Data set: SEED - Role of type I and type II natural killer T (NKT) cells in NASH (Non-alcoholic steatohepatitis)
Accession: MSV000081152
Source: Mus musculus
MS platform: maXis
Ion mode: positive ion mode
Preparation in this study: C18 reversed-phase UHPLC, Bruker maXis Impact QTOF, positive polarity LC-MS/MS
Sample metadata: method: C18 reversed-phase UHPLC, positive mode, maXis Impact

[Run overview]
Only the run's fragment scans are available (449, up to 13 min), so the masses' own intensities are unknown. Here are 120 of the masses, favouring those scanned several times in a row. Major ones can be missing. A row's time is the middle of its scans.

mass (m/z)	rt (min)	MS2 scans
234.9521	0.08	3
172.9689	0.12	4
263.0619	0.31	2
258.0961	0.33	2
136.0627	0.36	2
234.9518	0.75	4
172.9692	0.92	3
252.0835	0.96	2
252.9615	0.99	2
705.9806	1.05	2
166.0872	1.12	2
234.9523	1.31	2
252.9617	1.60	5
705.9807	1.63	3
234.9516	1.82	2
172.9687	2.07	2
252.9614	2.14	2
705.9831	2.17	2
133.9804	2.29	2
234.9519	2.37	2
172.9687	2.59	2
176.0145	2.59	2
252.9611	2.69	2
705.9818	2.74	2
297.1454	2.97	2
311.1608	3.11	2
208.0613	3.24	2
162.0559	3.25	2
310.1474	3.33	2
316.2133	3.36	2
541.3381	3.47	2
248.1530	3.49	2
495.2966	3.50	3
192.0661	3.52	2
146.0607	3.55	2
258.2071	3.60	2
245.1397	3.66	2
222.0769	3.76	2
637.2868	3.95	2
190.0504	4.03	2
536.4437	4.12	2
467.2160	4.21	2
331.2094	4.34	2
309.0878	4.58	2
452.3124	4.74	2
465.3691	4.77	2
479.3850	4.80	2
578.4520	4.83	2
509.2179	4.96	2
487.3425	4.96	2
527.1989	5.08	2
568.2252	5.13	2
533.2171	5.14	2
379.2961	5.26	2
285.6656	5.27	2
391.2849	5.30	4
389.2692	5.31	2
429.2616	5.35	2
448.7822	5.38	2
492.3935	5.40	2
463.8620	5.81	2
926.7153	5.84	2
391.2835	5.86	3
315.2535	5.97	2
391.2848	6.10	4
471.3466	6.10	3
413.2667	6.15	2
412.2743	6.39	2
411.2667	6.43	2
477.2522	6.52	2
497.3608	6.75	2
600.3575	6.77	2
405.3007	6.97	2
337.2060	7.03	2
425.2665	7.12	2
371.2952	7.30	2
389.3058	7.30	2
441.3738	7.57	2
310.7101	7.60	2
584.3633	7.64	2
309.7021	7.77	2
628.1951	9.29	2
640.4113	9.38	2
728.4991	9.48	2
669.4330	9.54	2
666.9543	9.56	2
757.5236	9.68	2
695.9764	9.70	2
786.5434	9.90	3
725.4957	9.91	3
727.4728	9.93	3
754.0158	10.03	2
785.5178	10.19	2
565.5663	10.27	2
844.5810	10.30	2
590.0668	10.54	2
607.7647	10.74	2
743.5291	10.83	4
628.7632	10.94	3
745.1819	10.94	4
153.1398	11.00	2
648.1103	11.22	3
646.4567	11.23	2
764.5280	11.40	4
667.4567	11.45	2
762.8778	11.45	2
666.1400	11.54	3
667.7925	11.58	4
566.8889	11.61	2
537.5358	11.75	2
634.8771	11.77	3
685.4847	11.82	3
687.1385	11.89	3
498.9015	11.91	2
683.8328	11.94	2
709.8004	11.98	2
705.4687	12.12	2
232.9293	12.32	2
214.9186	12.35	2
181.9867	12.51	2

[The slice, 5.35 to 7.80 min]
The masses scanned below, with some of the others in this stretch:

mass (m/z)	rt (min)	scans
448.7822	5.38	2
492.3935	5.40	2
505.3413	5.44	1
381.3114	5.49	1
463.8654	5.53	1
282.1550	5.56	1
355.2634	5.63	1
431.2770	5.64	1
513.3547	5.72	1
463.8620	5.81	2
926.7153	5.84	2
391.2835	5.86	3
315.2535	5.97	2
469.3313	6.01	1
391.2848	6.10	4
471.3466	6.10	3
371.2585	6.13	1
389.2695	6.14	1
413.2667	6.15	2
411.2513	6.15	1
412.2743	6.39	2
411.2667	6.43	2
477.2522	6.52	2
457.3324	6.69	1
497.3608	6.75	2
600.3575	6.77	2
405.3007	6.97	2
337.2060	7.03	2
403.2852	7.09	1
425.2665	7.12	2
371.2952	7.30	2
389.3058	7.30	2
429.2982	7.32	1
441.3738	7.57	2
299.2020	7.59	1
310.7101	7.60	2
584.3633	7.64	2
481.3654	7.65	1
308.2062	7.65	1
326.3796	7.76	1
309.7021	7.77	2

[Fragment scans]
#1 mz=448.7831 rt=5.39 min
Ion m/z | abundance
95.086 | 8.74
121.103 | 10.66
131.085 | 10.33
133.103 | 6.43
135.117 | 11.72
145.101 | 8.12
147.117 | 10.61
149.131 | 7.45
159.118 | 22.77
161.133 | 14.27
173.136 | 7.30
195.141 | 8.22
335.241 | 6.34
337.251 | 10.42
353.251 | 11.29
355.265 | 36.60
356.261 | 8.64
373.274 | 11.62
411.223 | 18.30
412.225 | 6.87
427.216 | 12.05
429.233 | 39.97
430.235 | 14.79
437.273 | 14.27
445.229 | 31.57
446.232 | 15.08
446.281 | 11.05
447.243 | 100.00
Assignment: By mass alone: 159.118 C12H15+, 147.117 C11H15+, 135.117 C10H15+, 133.103 C10H13+, 95.086 C7H11+. No confident formula. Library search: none.

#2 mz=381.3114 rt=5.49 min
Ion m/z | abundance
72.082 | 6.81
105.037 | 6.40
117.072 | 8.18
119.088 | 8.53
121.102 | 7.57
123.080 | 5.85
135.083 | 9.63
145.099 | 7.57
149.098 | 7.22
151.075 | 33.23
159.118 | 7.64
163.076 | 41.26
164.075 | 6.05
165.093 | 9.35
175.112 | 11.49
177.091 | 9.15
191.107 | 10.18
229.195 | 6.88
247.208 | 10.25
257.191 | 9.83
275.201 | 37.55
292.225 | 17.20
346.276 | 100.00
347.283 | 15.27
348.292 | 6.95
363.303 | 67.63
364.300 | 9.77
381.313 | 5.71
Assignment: Ion formula probably C22H41N2O3+. Estimated probability 0.55.
Peaks:
381.313 = precursor
363.303 = C22H39N2O2+ (loss of H2O)
347.283 = C22H37NO2+•
346.276 = C22H36NO2+ (loss of H2O + NH3)
247.208 = C17H27O+ (loss of C5H14N2O2)
191.107 = C12H15O2+
175.112 = C12H15O+
163.076 = C10H11O2+
159.118 = C12H15+
151.075 = C9H11O2+
149.098 = C10H13O+
145.099 = C6H13N2O2+
123.080 = C8H11O+
121.102 = C9H13+
117.072 = C9H9+
72.082 = C4H10N+

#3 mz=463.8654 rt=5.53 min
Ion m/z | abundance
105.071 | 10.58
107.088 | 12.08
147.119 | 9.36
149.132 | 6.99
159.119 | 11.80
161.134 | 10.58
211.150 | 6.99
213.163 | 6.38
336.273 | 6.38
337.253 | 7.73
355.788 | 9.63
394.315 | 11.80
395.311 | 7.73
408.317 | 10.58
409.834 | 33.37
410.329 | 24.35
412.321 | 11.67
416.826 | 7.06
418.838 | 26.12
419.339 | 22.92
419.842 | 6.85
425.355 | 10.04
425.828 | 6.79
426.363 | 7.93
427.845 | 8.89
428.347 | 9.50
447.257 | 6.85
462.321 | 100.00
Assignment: Neutral losses: 3 H2O to 409.834. By mass alone: 161.134 C12H17+, 105.071 C8H9+. No confident formula. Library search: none.

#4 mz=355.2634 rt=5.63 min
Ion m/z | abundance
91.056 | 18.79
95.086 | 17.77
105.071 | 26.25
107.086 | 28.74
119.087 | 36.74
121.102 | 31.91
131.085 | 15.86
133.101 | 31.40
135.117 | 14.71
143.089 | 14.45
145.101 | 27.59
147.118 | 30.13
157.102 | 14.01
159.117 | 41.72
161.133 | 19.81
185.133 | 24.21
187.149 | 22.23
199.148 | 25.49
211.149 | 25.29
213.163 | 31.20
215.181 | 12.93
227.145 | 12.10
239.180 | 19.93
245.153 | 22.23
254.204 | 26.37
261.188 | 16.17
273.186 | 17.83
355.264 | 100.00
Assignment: The ion is C24H35O2+. Estimated probability 1.00.
Peaks:
355.264 = precursor
273.186 = C18H25O2+ (loss of C6H10)
261.188 = C17H25O2+ (loss of C7H10)
254.204 = C19H26+•
239.180 = C18H23+ (loss of C6H12O2)
227.145 = C16H19O+ (loss of C8H16O)
215.181 = C16H23+ (loss of C8H12O2)
211.149 = C16H19+ (loss of C8H16O2)
199.148 = C15H19+ (loss of C9H16O2)
187.149 = C14H19+ (loss of C10H16O2)
185.133 = C14H17+ (loss of C10H18O2)
161.133 = C12H17+ (loss of C12H18O2)
159.117 = C12H15+ (loss of C12H20O2)
157.102 = C12H13+ (loss of C12H22O2)
147.118 = C11H15+
145.101 = C11H13+
135.117 = C10H15+
131.085 = C10H11+
121.102 = C9H13+
119.087 = C9H11+
107.086 = C8H11+
105.071 = C8H9+
95.086 = C7H11+
91.056 = C7H7+

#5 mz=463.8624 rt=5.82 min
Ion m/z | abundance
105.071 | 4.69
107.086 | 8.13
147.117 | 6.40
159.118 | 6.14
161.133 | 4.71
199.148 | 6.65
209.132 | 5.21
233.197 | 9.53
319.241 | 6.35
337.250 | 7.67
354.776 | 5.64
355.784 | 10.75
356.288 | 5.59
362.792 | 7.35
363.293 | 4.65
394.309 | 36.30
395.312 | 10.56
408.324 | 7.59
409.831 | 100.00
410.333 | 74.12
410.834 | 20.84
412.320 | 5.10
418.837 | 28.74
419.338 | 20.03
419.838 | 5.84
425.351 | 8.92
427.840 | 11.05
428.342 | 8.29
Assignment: Neutral losses: 3 H2O to 409.831. By mass alone: 159.118 C12H15+, 107.086 C8H11+. No confident formula. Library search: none.

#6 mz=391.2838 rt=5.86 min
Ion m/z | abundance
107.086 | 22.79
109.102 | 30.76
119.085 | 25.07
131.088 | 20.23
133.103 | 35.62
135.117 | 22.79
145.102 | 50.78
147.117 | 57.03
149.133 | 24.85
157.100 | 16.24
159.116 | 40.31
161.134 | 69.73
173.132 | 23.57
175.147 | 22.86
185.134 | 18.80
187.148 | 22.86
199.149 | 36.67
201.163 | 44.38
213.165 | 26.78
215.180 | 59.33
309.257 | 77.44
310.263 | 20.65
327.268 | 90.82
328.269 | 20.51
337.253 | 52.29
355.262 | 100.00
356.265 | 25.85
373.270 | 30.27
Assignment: The ion is C24H39O4+.

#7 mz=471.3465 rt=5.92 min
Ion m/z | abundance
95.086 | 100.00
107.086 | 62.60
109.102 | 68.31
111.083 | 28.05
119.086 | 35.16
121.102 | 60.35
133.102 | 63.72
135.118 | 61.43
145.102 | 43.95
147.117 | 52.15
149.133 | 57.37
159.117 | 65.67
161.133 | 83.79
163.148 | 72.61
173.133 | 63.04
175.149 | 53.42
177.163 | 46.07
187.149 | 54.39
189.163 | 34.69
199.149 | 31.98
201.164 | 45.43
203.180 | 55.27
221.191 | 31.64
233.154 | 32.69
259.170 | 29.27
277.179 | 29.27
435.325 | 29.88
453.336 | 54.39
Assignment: C30H47O4+; most likely C30H46O4 as [M+H]+. No structure assigned. Estimated probability 0.78.
Peaks:
453.336 = C30H45O3+ (loss of H2O)
259.170 = C17H23O2+
233.154 = C15H21O2+
221.191 = C15H25O+
203.180 = C15H23+
199.149 = C15H19+
187.149 = C14H19+
175.149 = C13H19+
173.133 = C13H17+
163.148 = C12H19+
161.133 = C12H17+
159.117 = C12H15+
149.133 = C11H17+
147.117 = C11H15+
145.102 = C11H13+
135.118 = C10H15+
133.102 = C10H13+
121.102 = C9H13+
119.086 = C9H11+
109.102 = C8H13+
107.086 = C8H11+
95.086 = C7H11+

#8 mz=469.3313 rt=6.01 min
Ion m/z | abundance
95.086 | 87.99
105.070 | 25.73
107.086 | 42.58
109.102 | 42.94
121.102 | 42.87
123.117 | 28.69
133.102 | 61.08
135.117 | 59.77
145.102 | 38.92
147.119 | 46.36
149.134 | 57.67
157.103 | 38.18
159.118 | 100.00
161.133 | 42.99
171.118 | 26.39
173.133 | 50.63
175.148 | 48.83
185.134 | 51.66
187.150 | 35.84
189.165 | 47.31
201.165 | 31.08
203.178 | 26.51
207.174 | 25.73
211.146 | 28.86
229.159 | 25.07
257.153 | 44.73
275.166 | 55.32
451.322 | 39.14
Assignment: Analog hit: Maslinic acid | CC1(C)CCC2(C(=O)O)CCC3(C)C(=CCC4C5(C)CC(O)C(O)C(C)(C)C5CCC43C)C2C1 | [M+H-H2O]+ | delta +13.9793 | +O -H2. That gives C30H45O4+. The scaffold is a hypothesis.
Peaks:
451.322 = C30H43O3+ (loss of H2O)
275.166 = C17H23O3+ (loss of C13H22O)
229.159 = C16H21O+
201.165 = C15H21+
189.165 = C14H21+
187.150 = C14H19+
185.134 = C14H17+
175.148 = C13H19+
173.133 = C13H17+
171.118 = C13H15+
161.133 = C12H17+
159.118 = C12H15+
157.103 = C12H13+
149.134 = C11H17+
145.102 = C11H13+
135.117 = C10H15+
133.102 = C10H13+
123.117 = C9H15+
121.102 = C9H13+
109.102 = C8H13+
107.086 = C8H11+
105.070 = C8H9+
95.086 = C7H11+

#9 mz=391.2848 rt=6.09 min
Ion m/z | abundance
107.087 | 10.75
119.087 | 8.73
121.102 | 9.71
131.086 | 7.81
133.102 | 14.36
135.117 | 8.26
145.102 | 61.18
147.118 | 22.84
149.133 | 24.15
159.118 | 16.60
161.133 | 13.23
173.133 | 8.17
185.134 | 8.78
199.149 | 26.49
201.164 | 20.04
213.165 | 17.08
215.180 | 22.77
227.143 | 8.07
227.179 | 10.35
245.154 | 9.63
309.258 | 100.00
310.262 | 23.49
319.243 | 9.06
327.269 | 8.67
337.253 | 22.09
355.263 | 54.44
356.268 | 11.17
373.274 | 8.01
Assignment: Putatively 12-Ketolithocholic acid (C24H38O4, [M+H]+): CC(CCC(=O)O)C1CCC2C3CCC4CC(O)CCC4(C)C3CC(=O)C12C Regioisomers cannot be ruled out by MS2.
Peaks:
373.274 = C24H37O3+ (loss of H2O)
337.253 = C24H33O+ (loss of 3 H2O)
327.269 = C23H35O+ (loss of CH2O2 + H2O)
319.243 = C24H31+
309.258 = C23H33+
245.154 = C16H21O2+ (loss of C8H18O2)
215.180 = C16H23+ (loss of C8H16O4)
213.165 = C16H21+ (loss of C8H18O4)
201.164 = C15H21+ (loss of C9H18O4)
199.149 = C15H19+ (loss of C9H20O4)
185.134 = C14H17+
173.133 = C13H17+
161.133 = C12H17+
159.118 = C12H15+
149.133 = C11H17+
147.118 = C11H15+
145.102 = C11H13+
135.117 = C10H15+
133.102 = C10H13+
131.086 = C10H11+
121.102 = C9H13+
119.087 = C9H11+
107.087 = C8H11+

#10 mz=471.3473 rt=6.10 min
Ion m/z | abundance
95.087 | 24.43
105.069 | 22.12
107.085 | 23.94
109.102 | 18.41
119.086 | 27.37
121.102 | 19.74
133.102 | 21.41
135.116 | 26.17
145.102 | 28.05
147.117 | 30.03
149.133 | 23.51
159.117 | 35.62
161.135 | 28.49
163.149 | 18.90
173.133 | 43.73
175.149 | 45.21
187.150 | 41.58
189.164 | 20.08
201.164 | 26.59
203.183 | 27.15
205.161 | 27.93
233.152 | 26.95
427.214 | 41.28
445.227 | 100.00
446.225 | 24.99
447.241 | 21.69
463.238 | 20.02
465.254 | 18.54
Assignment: The ion is C30H47O4+.

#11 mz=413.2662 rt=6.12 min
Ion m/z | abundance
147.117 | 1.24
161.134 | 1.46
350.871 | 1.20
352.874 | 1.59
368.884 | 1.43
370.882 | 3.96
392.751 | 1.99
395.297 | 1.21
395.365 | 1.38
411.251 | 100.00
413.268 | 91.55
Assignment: Appears at about the same time as scan 9, and the two masses fit one molecule, C24H38O4, as [M+H]+ there and [M+Na]+ here. That would make the ion C24H38NaO4+.

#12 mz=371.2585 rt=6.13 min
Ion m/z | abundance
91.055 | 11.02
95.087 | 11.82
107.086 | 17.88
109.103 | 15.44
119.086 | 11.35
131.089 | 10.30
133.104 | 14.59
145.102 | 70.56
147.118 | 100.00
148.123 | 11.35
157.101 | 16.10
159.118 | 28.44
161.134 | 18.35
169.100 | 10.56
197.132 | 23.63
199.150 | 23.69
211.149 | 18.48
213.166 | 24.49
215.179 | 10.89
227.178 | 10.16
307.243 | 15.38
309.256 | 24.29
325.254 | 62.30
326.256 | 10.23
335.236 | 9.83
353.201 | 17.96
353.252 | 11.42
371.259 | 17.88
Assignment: The ion is C24H35O3+. Estimated probability 1.00. Class: Steroids and steroid derivatives.
Peaks:
371.259 = precursor
325.254 = C23H33O+ (loss of CH2O2)
307.243 = C23H31+ (loss of CH2O2 + H2O)
215.179 = C16H23+ (loss of C8H12O3)
213.166 = C16H21+ (loss of C8H14O3)
211.149 = C16H19+ (loss of C8H16O3)
199.150 = C15H19+ (loss of C9H16O3)
161.134 = C12H17+
159.118 = C12H15+
157.101 = C12H13+
147.118 = C11H15+
145.102 = C11H13+
119.086 = C9H11+
109.103 = C8H13+
107.086 = C8H11+
95.087 = C7H11+
91.055 = C7H7+

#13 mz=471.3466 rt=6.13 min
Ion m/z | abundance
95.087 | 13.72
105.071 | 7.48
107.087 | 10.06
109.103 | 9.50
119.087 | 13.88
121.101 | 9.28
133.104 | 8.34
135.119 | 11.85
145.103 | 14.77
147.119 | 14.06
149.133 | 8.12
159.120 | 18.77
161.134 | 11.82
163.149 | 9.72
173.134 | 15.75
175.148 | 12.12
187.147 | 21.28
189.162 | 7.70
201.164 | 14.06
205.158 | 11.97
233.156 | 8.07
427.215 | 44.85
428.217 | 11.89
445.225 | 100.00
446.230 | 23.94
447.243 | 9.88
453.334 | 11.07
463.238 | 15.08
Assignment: By mass alone: 173.134 C13H17+, 163.149 C12H19+, 161.134 C12H17+, 149.133 C11H17+, 147.119 C11H15+, 145.103 C11H13+, 121.101 C9H13+, 107.087 C8H11+, 105.071 C8H9+, 95.087 C7H11+. No confident formula. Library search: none.

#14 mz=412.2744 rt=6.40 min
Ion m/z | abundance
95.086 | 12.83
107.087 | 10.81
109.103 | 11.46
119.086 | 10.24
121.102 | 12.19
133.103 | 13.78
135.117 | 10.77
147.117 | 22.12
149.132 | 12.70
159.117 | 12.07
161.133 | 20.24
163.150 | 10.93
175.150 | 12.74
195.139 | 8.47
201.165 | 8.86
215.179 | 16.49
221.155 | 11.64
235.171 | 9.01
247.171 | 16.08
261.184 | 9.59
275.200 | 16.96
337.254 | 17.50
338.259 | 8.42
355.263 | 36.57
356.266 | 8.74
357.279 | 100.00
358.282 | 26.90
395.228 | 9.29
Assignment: By mass alone: 163.150 C12H19+, 161.133 C12H17+, 159.117 C12H15+, 147.117 C11H15+, 135.117 C10H15+, 133.103 C10H13+, 121.102 C9H13+, 119.086 C9H11+, 109.103 C8H13+, 107.087 C8H11+, 95.086 C7H11+. No confident formula. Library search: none.

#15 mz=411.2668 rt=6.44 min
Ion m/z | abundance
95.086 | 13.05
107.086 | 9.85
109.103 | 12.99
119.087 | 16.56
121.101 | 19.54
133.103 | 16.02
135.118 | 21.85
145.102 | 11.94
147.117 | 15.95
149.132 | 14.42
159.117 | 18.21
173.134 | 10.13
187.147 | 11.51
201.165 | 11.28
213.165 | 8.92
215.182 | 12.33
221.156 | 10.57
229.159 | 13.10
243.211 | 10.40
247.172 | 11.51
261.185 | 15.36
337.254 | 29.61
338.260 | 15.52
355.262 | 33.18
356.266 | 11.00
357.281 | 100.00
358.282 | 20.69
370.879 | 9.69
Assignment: By mass alone: 173.134 C13H17+, 159.117 C12H15+, 147.117 C11H15+, 145.102 C11H13+, 135.118 C10H15+, 119.087 C9H11+, 107.086 C8H11+, 95.086 C7H11+. No confident formula. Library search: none.

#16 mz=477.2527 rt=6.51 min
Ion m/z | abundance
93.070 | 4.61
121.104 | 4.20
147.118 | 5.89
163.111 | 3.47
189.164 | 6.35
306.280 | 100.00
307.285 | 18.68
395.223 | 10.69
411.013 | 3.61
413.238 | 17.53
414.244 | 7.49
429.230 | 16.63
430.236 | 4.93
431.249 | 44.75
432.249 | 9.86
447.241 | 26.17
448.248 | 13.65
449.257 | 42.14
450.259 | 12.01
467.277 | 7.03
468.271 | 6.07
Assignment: Neutral losses: CH2O2 to 431.249, CH2O2 + H2O to 413.238. By mass alone: 147.118 C11H15+. No confident formula. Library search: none.

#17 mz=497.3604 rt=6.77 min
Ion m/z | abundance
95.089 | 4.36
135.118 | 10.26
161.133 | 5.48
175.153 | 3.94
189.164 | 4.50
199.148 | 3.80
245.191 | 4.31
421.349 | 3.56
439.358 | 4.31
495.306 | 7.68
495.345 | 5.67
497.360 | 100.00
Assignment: Ion formula probably C30H50NaO4+. Estimated probability 0.72.
Candidates for C30H50O4 [M+Na]+, with the chance of each:
10% CC(C)CC1CC(C2CCC3C2(C)CCC2C4(C)CCC(O)C(C)(C)C4CC(O)C32C)C(=O)O1
90% something else
Peaks:
497.360 = precursor
421.349 = C30H45O+
245.191 = C17H25O+
189.164 = C14H21+
161.133 = C12H17+
135.118 = C10H15+

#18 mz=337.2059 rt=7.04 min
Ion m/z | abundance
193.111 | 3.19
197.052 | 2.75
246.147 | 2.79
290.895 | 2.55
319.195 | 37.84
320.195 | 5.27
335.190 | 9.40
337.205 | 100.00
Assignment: Neutral losses: H2O to 319.195. Tentative formulas, best first: C19H30ClN2O+, score 0.13. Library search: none.

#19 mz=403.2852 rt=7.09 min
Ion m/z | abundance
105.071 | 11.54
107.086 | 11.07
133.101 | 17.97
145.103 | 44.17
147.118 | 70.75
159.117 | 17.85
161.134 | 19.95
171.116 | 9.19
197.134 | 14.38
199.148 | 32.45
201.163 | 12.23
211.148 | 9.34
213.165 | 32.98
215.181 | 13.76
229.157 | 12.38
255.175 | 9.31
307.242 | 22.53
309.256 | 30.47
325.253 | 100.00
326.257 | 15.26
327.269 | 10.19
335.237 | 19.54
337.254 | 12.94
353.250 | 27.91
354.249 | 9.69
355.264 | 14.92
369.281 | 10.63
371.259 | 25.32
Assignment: Level 3: related to the [M+H-H2O]+ ion of 3-alpha-7-beta-12-keto, CC(CCC(=O)O)C1CCC2C3C(O)CC4CC(O)CCC4(C)C3CC(=O)C12C, with +CH2 (+14.0157 Da). Ion formula C25H39O4+. Treat the relationship as a lead only.
Peaks:
371.259 = C24H35O3+ (loss of CH4O)
353.250 = C24H33O2+
325.253 = C23H33O+ (loss of C2H6O3)
307.242 = C23H31+
215.181 = C16H23+ (loss of C9H16O4)
213.165 = C16H21+ (loss of C9H18O4)
197.134 = C15H17+
161.134 = C12H17+
159.117 = C12H15+
147.118 = C11H15+
145.103 = C11H13+
133.101 = C10H13+
107.086 = C8H11+
105.071 = C8H9+

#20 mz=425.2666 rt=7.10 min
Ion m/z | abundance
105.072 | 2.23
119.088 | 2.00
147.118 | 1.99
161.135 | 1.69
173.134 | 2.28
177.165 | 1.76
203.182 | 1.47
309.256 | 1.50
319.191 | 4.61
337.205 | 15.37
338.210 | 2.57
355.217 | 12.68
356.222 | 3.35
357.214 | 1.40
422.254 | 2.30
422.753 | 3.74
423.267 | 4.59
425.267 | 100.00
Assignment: Ion formula probably C25H38NaO4+. A better scan would help confirm this.

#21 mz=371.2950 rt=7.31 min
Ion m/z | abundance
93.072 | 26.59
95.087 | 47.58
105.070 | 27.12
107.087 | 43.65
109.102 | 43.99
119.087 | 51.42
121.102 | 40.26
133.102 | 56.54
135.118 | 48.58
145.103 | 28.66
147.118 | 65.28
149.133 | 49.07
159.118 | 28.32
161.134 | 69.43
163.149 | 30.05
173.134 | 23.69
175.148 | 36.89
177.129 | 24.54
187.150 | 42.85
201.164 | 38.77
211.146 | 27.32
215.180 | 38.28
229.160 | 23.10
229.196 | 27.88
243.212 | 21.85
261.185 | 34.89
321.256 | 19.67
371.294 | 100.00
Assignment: The ion is C25H39O2+. Estimated probability 1.00. Class: Steroids and steroid derivatives.
Peaks:
371.294 = precursor
243.212 = C18H27+ (loss of C7H12O2)
229.196 = C17H25+ (loss of C8H14O2)
229.160 = C16H21O+ (loss of C9H18O)
215.180 = C16H23+ (loss of C9H16O2)
201.164 = C15H21+ (loss of C10H18O2)
187.150 = C14H19+ (loss of C11H20O2)
177.129 = C12H17O+ (loss of C13H22O)
175.148 = C13H19+ (loss of C12H20O2)
173.134 = C13H17+ (loss of C12H22O2)
163.149 = C12H19+
161.134 = C12H17+
159.118 = C12H15+
149.133 = C11H17+
147.118 = C11H15+
145.103 = C11H13+
135.118 = C10H15+
133.102 = C10H13+
121.102 = C9H13+
119.087 = C9H11+
109.102 = C8H13+
107.087 = C8H11+
105.070 = C8H9+

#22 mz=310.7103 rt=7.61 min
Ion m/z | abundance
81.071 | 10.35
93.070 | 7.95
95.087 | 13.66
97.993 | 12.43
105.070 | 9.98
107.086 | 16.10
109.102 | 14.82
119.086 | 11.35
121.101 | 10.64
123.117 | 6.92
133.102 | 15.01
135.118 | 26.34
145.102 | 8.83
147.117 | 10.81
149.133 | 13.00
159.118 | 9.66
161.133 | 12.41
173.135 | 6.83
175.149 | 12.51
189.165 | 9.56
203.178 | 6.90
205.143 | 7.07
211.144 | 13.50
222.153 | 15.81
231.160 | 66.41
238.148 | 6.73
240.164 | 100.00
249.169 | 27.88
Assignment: By mass alone: 109.102 C8H13+, 107.086 C8H11+, 105.070 C8H9+, 95.087 C7H11+, 93.070 C7H9+, 81.071 C6H9+. No confident formula. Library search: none.

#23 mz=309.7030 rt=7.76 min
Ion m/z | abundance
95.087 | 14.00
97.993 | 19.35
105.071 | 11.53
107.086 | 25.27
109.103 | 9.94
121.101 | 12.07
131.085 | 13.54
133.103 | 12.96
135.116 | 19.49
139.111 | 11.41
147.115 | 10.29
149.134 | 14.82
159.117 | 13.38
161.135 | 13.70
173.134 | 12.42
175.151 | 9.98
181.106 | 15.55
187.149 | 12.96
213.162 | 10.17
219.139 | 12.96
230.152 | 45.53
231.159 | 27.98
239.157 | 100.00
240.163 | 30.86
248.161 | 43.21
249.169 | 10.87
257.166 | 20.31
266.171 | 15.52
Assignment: By mass alone: 109.103 C8H13+, 107.086 C8H11+, 105.071 C8H9+. No confident formula. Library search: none.

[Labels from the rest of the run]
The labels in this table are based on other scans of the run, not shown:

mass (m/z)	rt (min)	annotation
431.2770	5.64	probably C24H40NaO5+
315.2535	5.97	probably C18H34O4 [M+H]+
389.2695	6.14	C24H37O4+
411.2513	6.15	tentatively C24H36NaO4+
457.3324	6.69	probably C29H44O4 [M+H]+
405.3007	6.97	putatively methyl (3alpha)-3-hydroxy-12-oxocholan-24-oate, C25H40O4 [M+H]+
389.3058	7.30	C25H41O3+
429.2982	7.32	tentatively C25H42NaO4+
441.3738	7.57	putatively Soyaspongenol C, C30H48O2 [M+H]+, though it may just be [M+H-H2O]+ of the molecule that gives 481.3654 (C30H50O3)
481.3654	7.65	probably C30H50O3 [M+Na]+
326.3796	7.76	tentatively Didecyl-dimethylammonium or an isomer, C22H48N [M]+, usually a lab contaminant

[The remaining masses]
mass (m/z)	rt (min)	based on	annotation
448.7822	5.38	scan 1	unassigned
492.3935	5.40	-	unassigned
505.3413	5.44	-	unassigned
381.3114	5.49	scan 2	tentatively C22H41N2O3+
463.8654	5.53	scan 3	unassigned
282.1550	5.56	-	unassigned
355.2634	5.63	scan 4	C24H35O2+
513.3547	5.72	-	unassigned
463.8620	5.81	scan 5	unassigned
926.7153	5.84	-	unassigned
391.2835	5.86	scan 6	probably C24H39O4+
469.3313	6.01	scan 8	C30H45O4+
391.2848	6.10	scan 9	putatively 12-Ketolithocholic acid, C24H38O4 [M+H]+
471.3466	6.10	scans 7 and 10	probably C30H46O4 [M+H]+
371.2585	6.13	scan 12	C24H35O3+
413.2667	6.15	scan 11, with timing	probably [M+Na]+ of the molecule that gives 391.2848 (putatively 12-Ketolithocholic acid)
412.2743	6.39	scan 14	unassigned
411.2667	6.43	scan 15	unassigned
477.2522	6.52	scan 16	unassigned
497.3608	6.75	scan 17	tentatively C30H50NaO4+
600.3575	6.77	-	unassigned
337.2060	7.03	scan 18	unassigned
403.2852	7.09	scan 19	C25H39O4+
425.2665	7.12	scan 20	tentatively C25H38NaO4+
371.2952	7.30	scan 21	C25H39O2+
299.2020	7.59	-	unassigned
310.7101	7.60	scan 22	unassigned
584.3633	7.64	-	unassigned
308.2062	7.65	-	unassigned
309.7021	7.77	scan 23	unassigned

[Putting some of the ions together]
- At 6.10 min, 2 masses probably come from one molecule, putatively 12-Ketolithocholic acid (C24H38O4): 391.2848 [M+H]+ and 413.2667 [M+Na]+.